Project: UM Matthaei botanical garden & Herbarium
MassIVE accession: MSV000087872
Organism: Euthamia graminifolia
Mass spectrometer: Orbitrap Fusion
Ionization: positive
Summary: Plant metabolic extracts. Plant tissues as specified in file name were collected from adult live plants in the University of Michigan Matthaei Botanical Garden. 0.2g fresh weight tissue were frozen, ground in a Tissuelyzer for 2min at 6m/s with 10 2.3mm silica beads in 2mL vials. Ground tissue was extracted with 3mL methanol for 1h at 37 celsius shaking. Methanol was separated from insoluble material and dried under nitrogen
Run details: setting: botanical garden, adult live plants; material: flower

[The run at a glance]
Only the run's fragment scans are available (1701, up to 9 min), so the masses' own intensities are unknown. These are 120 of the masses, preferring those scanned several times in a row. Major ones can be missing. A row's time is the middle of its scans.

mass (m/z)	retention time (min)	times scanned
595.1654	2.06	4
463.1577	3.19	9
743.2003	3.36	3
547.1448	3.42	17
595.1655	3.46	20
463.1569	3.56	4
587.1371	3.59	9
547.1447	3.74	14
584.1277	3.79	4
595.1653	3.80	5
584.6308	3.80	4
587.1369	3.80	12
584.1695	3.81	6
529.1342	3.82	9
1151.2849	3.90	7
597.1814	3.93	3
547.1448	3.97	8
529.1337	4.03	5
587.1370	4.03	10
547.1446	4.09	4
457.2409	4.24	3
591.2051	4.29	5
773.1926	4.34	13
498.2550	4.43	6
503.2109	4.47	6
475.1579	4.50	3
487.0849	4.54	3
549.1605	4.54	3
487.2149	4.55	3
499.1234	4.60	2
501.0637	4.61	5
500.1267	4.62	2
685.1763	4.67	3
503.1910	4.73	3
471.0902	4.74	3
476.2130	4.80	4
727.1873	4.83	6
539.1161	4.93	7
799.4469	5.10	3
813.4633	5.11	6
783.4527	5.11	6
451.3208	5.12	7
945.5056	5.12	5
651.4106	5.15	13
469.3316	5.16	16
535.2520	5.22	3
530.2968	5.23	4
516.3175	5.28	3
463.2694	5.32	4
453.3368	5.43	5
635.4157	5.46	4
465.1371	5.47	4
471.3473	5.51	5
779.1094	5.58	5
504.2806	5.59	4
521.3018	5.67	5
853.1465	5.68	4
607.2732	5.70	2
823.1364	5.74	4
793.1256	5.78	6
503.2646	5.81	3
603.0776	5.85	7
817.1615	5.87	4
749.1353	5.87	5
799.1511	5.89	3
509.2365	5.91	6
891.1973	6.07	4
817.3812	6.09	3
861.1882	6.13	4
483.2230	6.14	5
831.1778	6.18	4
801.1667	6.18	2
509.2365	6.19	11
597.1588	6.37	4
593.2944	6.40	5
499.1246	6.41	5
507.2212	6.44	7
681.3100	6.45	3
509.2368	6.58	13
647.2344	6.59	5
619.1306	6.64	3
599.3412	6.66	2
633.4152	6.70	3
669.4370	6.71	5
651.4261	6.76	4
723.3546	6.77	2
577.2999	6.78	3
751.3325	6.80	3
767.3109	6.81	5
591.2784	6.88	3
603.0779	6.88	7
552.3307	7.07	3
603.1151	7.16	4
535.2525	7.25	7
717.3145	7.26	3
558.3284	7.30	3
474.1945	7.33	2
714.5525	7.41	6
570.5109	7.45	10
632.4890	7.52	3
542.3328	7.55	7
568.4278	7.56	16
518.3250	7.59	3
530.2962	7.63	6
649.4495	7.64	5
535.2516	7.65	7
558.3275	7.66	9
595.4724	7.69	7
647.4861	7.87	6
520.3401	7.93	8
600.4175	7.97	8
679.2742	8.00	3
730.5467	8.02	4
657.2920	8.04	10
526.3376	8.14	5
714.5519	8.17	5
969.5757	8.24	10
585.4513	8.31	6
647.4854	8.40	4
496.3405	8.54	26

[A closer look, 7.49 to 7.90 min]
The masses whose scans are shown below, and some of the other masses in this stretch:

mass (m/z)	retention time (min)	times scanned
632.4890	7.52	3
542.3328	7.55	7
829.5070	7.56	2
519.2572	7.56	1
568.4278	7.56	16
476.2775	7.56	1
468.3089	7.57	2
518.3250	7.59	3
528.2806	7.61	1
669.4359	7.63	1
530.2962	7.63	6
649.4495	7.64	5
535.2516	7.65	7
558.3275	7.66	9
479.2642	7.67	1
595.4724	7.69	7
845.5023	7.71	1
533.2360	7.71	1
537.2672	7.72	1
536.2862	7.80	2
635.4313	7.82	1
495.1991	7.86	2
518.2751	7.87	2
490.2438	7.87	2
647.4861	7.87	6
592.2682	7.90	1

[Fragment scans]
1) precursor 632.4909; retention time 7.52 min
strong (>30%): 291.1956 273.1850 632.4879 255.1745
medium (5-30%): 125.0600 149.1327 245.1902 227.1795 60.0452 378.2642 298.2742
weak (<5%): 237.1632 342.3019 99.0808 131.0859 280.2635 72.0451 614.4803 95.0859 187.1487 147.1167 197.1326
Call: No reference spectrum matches. Ranked ion formulas (unconfirmed): C38H66NO6+ 0.63; C35H70NO6S+ 0.11. If C38H66NO6+: peaks explained: 378.2642 C22H36NO4+, 342.3019 C20H40NO3+, 298.2742 C18H36NO2+, 291.1956 C18H27O3+, 280.2635 C18H34NO+, 273.1850 C18H25O2+, 255.1745 C18H23O+, 245.1902 C17H25O+, 237.1632 C18H21+, 227.1795 C17H23+, 149.1327 C11H17+, 131.0859 C10H11+, 125.0600 C7H9O2+, 99.0808 C6H11O+, 72.0451 C3H6NO+, 60.0452 C2H6NO+.

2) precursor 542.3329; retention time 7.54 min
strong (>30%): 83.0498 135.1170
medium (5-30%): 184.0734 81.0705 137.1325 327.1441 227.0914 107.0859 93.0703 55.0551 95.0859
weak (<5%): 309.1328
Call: Ion C28H48NO9+, likely [M+NH4]+ of C28H44O9; structure open. (p = 0.97).
Fragment ions: 55.0551 C4H7+; 81.0705 C6H9+; 83.0498 C5H7O+; 93.0703 C7H9+; 95.0859 C7H11+; 107.0859 C8H11+; 135.1170 C10H15+; 137.1325 C10H17+; 227.0914 C11H15O5+; 327.1441 C16H23O7+

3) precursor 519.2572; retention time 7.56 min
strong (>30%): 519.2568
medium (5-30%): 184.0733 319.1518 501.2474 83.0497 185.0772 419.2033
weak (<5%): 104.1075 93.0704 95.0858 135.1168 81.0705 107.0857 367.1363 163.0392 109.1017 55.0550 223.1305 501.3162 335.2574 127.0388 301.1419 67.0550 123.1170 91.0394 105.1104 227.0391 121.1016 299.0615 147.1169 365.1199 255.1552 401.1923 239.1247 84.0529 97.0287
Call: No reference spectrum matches. Formula: undetermined. Precursor loses H2O to 501.2474. Low-mass fragments fit 135.1168 C10H15+, 109.1017 C8H13+, 107.0857 C8H11+, 104.1075 C5H14NO+, 95.0858 C7H11+, 93.0704 C7H9+, 83.0497 C5H7O+, 81.0705 C6H9+. Possible markers: 104.1075 (choline).

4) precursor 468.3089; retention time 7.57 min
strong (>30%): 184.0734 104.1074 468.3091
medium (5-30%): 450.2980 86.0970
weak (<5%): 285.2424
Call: Fragments are those of a lysophosphatidylcholine. Mass fits LPC 14:0, C22H46NO7P, as [M+H]+. Branching and the place of the chain on the backbone are not determined.
Fragment ions: 86.0970 C5H12N+; 104.1074 C5H14NO+; 184.0734 C5H15NO4P+; 450.2980 C22H45NO6P+ loss of H2O; 468.3091 C22H47NO7P+ (precursor)

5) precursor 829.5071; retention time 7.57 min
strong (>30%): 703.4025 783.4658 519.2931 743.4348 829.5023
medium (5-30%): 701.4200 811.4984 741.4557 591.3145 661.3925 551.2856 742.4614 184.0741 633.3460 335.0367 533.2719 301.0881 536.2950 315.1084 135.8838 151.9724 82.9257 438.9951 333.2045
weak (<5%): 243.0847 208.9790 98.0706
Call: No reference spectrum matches. Formula: undetermined. Precursor loses H2O to 811.4984, C2H6O to 783.4658.

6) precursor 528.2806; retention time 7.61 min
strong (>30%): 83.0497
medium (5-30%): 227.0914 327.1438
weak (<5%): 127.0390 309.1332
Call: Ion formula probably C26H42NO10+. (p = 0.83).
Fragment ions: 83.0497 C5H7O+; 127.0390 C6H7O3+; 227.0914 C11H15O5+; 327.1438 C16H23O7+
Possible structures for C26H38O10 [M+NH4]+ (probability): CC=C(C)C(=O)OC1C(C)CCC(=O)C(C)(O)C(OC(=O)C(C)=CC)C2OC(=O)C(COC)C2C1O, p=0.13; none of these, p=0.87

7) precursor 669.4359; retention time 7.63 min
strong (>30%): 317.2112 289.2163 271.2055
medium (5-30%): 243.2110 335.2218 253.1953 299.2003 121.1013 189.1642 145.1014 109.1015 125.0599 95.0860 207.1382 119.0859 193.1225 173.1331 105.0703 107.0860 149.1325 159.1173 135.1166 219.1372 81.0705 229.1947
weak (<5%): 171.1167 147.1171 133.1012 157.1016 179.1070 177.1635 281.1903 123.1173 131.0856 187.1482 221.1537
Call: Ion formula C40H61O8+; adduct and structure open. (p = 1.00).
Fragment ions: 81.0705 C6H9+; 95.0860 C7H11+; 105.0703 C8H9+; 107.0860 C8H11+; 109.1015 C8H13+; 119.0859 C9H11+; 121.1013 C9H13+; 125.0599 C7H9O2+; 133.1012 C10H13+; 135.1166 C10H15+; 145.1014 C11H13+; 147.1171 C11H15+; 149.1325 C11H17+; 159.1173 C12H15+; 171.1167 C13H15+; 173.1331 C13H17+; 189.1642 C14H21+; 193.1225 C12H17O2+; 207.1382 C13H19O2+; 229.1947 C17H25+; 243.2110 C18H27+; 253.1953 C19H25+; 271.2055 C19H27O+; 289.2163 C19H29O2+; 299.2003 C20H27O2+; 317.2112 C20H29O3+; 335.2218 C20H31O4+

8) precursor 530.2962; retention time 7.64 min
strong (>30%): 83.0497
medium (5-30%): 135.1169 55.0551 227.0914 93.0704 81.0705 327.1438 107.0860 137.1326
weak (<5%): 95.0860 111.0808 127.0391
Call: Ion C26H44NO10+, likely [M+NH4]+ of C26H40O10; structure open. (p = 0.99).
Fragment ions: 55.0551 C4H7+; 81.0705 C6H9+; 83.0497 C5H7O+; 93.0704 C7H9+; 95.0860 C7H11+; 107.0860 C8H11+; 135.1169 C10H15+; 137.1326 C10H17+; 227.0914 C11H15O5+; 327.1438 C16H23O7+
Possible structures for C26H40O10 [M+NH4]+ (probability): C=CC(C)(CCC(OO)C(=C)C)OC1OC(CO)C(OC(=O)C(C)=CC)C(OC(=O)C(C)=CC)C1O, p=0.08; C=CC(C)(CC=CC(C)(C)OO)OC1OC(CO)C(OC(=O)C(C)=CC)C(OC(=O)C(C)=CC)C1O, p=0.03; none of these, p=0.89

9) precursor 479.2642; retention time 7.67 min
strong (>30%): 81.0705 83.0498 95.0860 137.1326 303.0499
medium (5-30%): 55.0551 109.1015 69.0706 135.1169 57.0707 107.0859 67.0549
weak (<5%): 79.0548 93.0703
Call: Ion C26H39O8+, likely [M+H]+ of C26H38O8; structure open. (p = 0.71).
Fragment ions: 55.0551 C4H7+; 57.0707 C4H9+; 67.0549 C5H7+; 69.0706 C5H9+; 81.0705 C6H9+; 83.0498 C5H7O+; 95.0860 C7H11+; 107.0859 C8H11+; 109.1015 C8H13+; 135.1169 C10H15+; 137.1326 C10H17+
Possible structures for C26H38O8 [M+H]+ (probability): C=CC(C)(CCC=C(C)C)OC1OC(CO)C(OC(=O)C(C)=CC)C(OC(=O)C(C)=CC)C1=O (in silico), p=0.13; none of these, p=0.87

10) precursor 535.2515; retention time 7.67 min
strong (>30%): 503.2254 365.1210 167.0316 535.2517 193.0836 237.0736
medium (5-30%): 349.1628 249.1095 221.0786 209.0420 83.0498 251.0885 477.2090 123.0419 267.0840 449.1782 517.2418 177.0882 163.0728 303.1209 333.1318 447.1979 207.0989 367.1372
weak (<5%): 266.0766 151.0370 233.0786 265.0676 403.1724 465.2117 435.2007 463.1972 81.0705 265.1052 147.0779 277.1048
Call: Elutes with scan 8, and together they fit one molecule, C26H40O10, as [M+NH4]+ there and [M+Na]+ here. So this ion is probably C26H40NaO10+.
Fragment ions: 83.0498 C5H7O+; 123.0419 C5H8NaO2+; 151.0370 C6H8NaO3+; 163.0728 C8H12NaO2+; 167.0316 C6H8NaO4+; 177.0882 C9H14NaO2+; 193.0836 C9H14NaO3+; 207.0989 C10H16NaO3+; 209.0420 C8H10NaO5+; 221.0786 C10H14NaO4+; 233.0786 C11H14NaO4+; 237.0736 C10H14NaO5+; 249.1095 C12H18NaO4+; 251.0885 C11H16NaO5+; 265.0676 C11H14NaO6+; 267.0840 C11H16NaO6+; 303.1209 C15H20NaO5+; 333.1318 C16H22NaO6+; 349.1628 C17H26NaO6+; 365.1210 C16H22NaO8+; 367.1372 C16H24NaO8+; 403.1724 C20H28NaO7+; 447.1979 C22H32NaO8+ loss of C4H8O2; 449.1782 C21H30NaO9+ loss of C5H10O; 477.2090 C23H34NaO9+ loss of C3H6O; 503.2254 C25H36NaO9+ loss of CH4O; 517.2418 C26H38NaO9+ loss of H2O; 535.2517 C26H40NaO10+ (precursor)

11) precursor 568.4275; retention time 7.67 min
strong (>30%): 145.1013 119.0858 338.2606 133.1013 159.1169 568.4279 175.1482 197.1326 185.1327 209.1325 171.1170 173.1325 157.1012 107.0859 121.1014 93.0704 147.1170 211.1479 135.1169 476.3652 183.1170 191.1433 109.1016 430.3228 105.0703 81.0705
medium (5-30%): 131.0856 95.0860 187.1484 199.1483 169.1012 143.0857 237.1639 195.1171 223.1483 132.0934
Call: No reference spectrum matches. Ranked ion formulas (unconfirmed): C36H59NO2P+ 0.11. Low-mass fragments fit 173.1325 C13H17+, 171.1170 C13H15+, 169.1012 C13H13+, 159.1169 C12H15+, 157.1012 C12H13+, 147.1170 C11H15+, 145.1013 C11H13+, 143.0857 C11H11+, 135.1169 C10H15+, 133.1013 C10H13+, 131.0856 C10H11+, 121.1014 C9H13+, 119.0858 C9H11+, 109.1016 C8H13+, 107.0859 C8H11+, 105.0703 C8H9+, 95.0860 C7H11+, 93.0704 C7H9+, 81.0705 C6H9+.

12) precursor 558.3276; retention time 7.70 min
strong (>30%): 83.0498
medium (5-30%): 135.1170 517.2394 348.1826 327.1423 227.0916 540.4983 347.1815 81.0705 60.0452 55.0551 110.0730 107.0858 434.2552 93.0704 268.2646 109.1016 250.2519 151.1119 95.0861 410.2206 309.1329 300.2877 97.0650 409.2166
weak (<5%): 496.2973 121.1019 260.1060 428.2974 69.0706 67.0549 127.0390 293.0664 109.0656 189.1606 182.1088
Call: Ion formula probably C28H48NO10+. (p = 0.83).
Fragment ions: 55.0551 C4H7+; 67.0549 C5H7+; 69.0706 C5H9+; 81.0705 C6H9+; 83.0498 C5H7O+; 93.0704 C7H9+; 95.0861 C7H11+; 97.0650 C6H9O+; 107.0858 C8H11+; 109.1016 C8H13+; 121.1019 C9H13+; 127.0390 C6H7O3+; 135.1170 C10H15+; 151.1119 C10H15O+; 227.0916 C11H15O5+; 268.2646 C17H34NO+; 293.0664 C14H13O7+; 309.1329 C16H21O6+

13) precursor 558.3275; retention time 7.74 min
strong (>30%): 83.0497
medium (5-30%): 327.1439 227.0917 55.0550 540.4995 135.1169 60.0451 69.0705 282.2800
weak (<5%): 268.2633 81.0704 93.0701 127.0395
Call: Ion C28H48NO10+, likely [M+NH4]+ of C28H44O10; structure open. (p = 0.96).
Fragment ions: 55.0550 C4H7+; 69.0705 C5H9+; 83.0497 C5H7O+; 135.1169 C10H15+; 227.0917 C11H15O5+; 268.2633 C17H34NO+; 282.2800 C18H36NO+; 327.1439 C16H23O7+

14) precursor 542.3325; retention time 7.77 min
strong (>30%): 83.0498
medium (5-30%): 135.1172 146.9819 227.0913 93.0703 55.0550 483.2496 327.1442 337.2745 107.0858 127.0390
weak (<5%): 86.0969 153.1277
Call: Ion C28H48NO9+, likely [M+NH4]+ of C28H44O9; structure open. (p = 0.95).
Fragment ions: 55.0550 C4H7+; 83.0498 C5H7O+; 93.0703 C7H9+; 107.0858 C8H11+; 127.0390 C6H7O3+; 135.1172 C10H15+; 227.0913 C11H15O5+; 327.1442 C16H23O7+; 337.2745 C21H37O3+

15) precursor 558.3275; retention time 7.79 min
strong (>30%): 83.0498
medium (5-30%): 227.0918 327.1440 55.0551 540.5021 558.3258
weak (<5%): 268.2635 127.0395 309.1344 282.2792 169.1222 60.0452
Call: Ion C28H48NO10+, likely [M+NH4]+ of C28H44O10; structure open. (p = 0.95).
Fragment ions: 55.0551 C4H7+; 83.0498 C5H7O+; 127.0395 C6H7O3+; 227.0918 C11H15O5+; 268.2635 C17H34NO+; 309.1344 C16H21O6+; 327.1440 C16H23O7+; 558.3258 C28H48NO10+ (precursor)

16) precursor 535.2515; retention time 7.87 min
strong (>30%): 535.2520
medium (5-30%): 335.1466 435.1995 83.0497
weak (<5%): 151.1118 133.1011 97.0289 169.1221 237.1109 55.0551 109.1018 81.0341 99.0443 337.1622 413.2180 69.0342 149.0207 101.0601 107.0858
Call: This mass peaks at the same time as that of scan 8, and the two masses fit one molecule, C26H40O10, as [M+NH4]+ there and [M+Na]+ here. That would make the ion C26H40NaO10+.
Fragment ions: 55.0551 C4H7+; 81.0341 C5H5O+; 83.0497 C5H7O+; 97.0289 C5H5O2+; 99.0443 C5H7O2+; 109.1018 C8H13+; 133.1011 C10H13+; 151.1118 C10H15O+; 169.1221 C10H17O2+; 237.1109 C11H18NaO4+; 335.1466 C16H24NaO6+; 337.1622 C16H26NaO6+; 435.1995 C21H32NaO8+; 535.2520 C26H40NaO10+ (precursor)
Possible structures for C26H40O10 [M+Na]+ (probability): CC=C(C)C(=O)OC1C(C)CCC(=O)C(C)(O)C(OC(=O)C(C)CC)C2OC(=O)C(COC)C2C1O, p=0.13; none of these, p=0.87

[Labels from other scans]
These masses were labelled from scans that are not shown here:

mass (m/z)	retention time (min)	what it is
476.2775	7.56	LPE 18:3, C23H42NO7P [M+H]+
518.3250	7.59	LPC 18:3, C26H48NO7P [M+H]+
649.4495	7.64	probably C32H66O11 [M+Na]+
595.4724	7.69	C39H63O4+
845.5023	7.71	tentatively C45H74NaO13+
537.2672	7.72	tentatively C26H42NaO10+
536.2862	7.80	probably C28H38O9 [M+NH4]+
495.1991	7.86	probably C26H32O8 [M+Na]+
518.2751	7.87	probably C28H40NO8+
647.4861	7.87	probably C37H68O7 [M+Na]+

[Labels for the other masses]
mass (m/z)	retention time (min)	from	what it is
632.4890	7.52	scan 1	not assigned
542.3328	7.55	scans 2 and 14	probably C28H44O9 [M+NH4]+
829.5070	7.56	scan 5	not assigned
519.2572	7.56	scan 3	not assigned
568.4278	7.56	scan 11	not assigned
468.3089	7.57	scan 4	LPC 14:0, C22H46NO7P [M+H]+
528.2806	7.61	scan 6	tentatively C26H42NO10+
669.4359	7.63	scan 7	C40H61O8+
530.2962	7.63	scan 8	probably C26H40O10 [M+NH4]+
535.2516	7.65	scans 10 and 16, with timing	probably [M+Na]+ of the molecule that gives 530.2962 (C26H40O10)
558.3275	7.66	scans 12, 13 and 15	probably C28H44O10 [M+NH4]+
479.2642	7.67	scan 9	probably C26H38O8 [M+H]+
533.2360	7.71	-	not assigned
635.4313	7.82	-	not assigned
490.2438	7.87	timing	probably [M+NH4]+ of the molecule that gives 495.1991 (C26H32O8)
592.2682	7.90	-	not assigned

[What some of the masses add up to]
- At 7.63 min, 2 masses probably come from one molecule, C26H40O10: 530.2962 [M+NH4]+ and 535.2516 [M+Na]+.
- At 7.86 min, 2 masses probably come from one molecule, C26H32O8: 495.1991 [M+Na]+ and 490.2438 [M+NH4]+.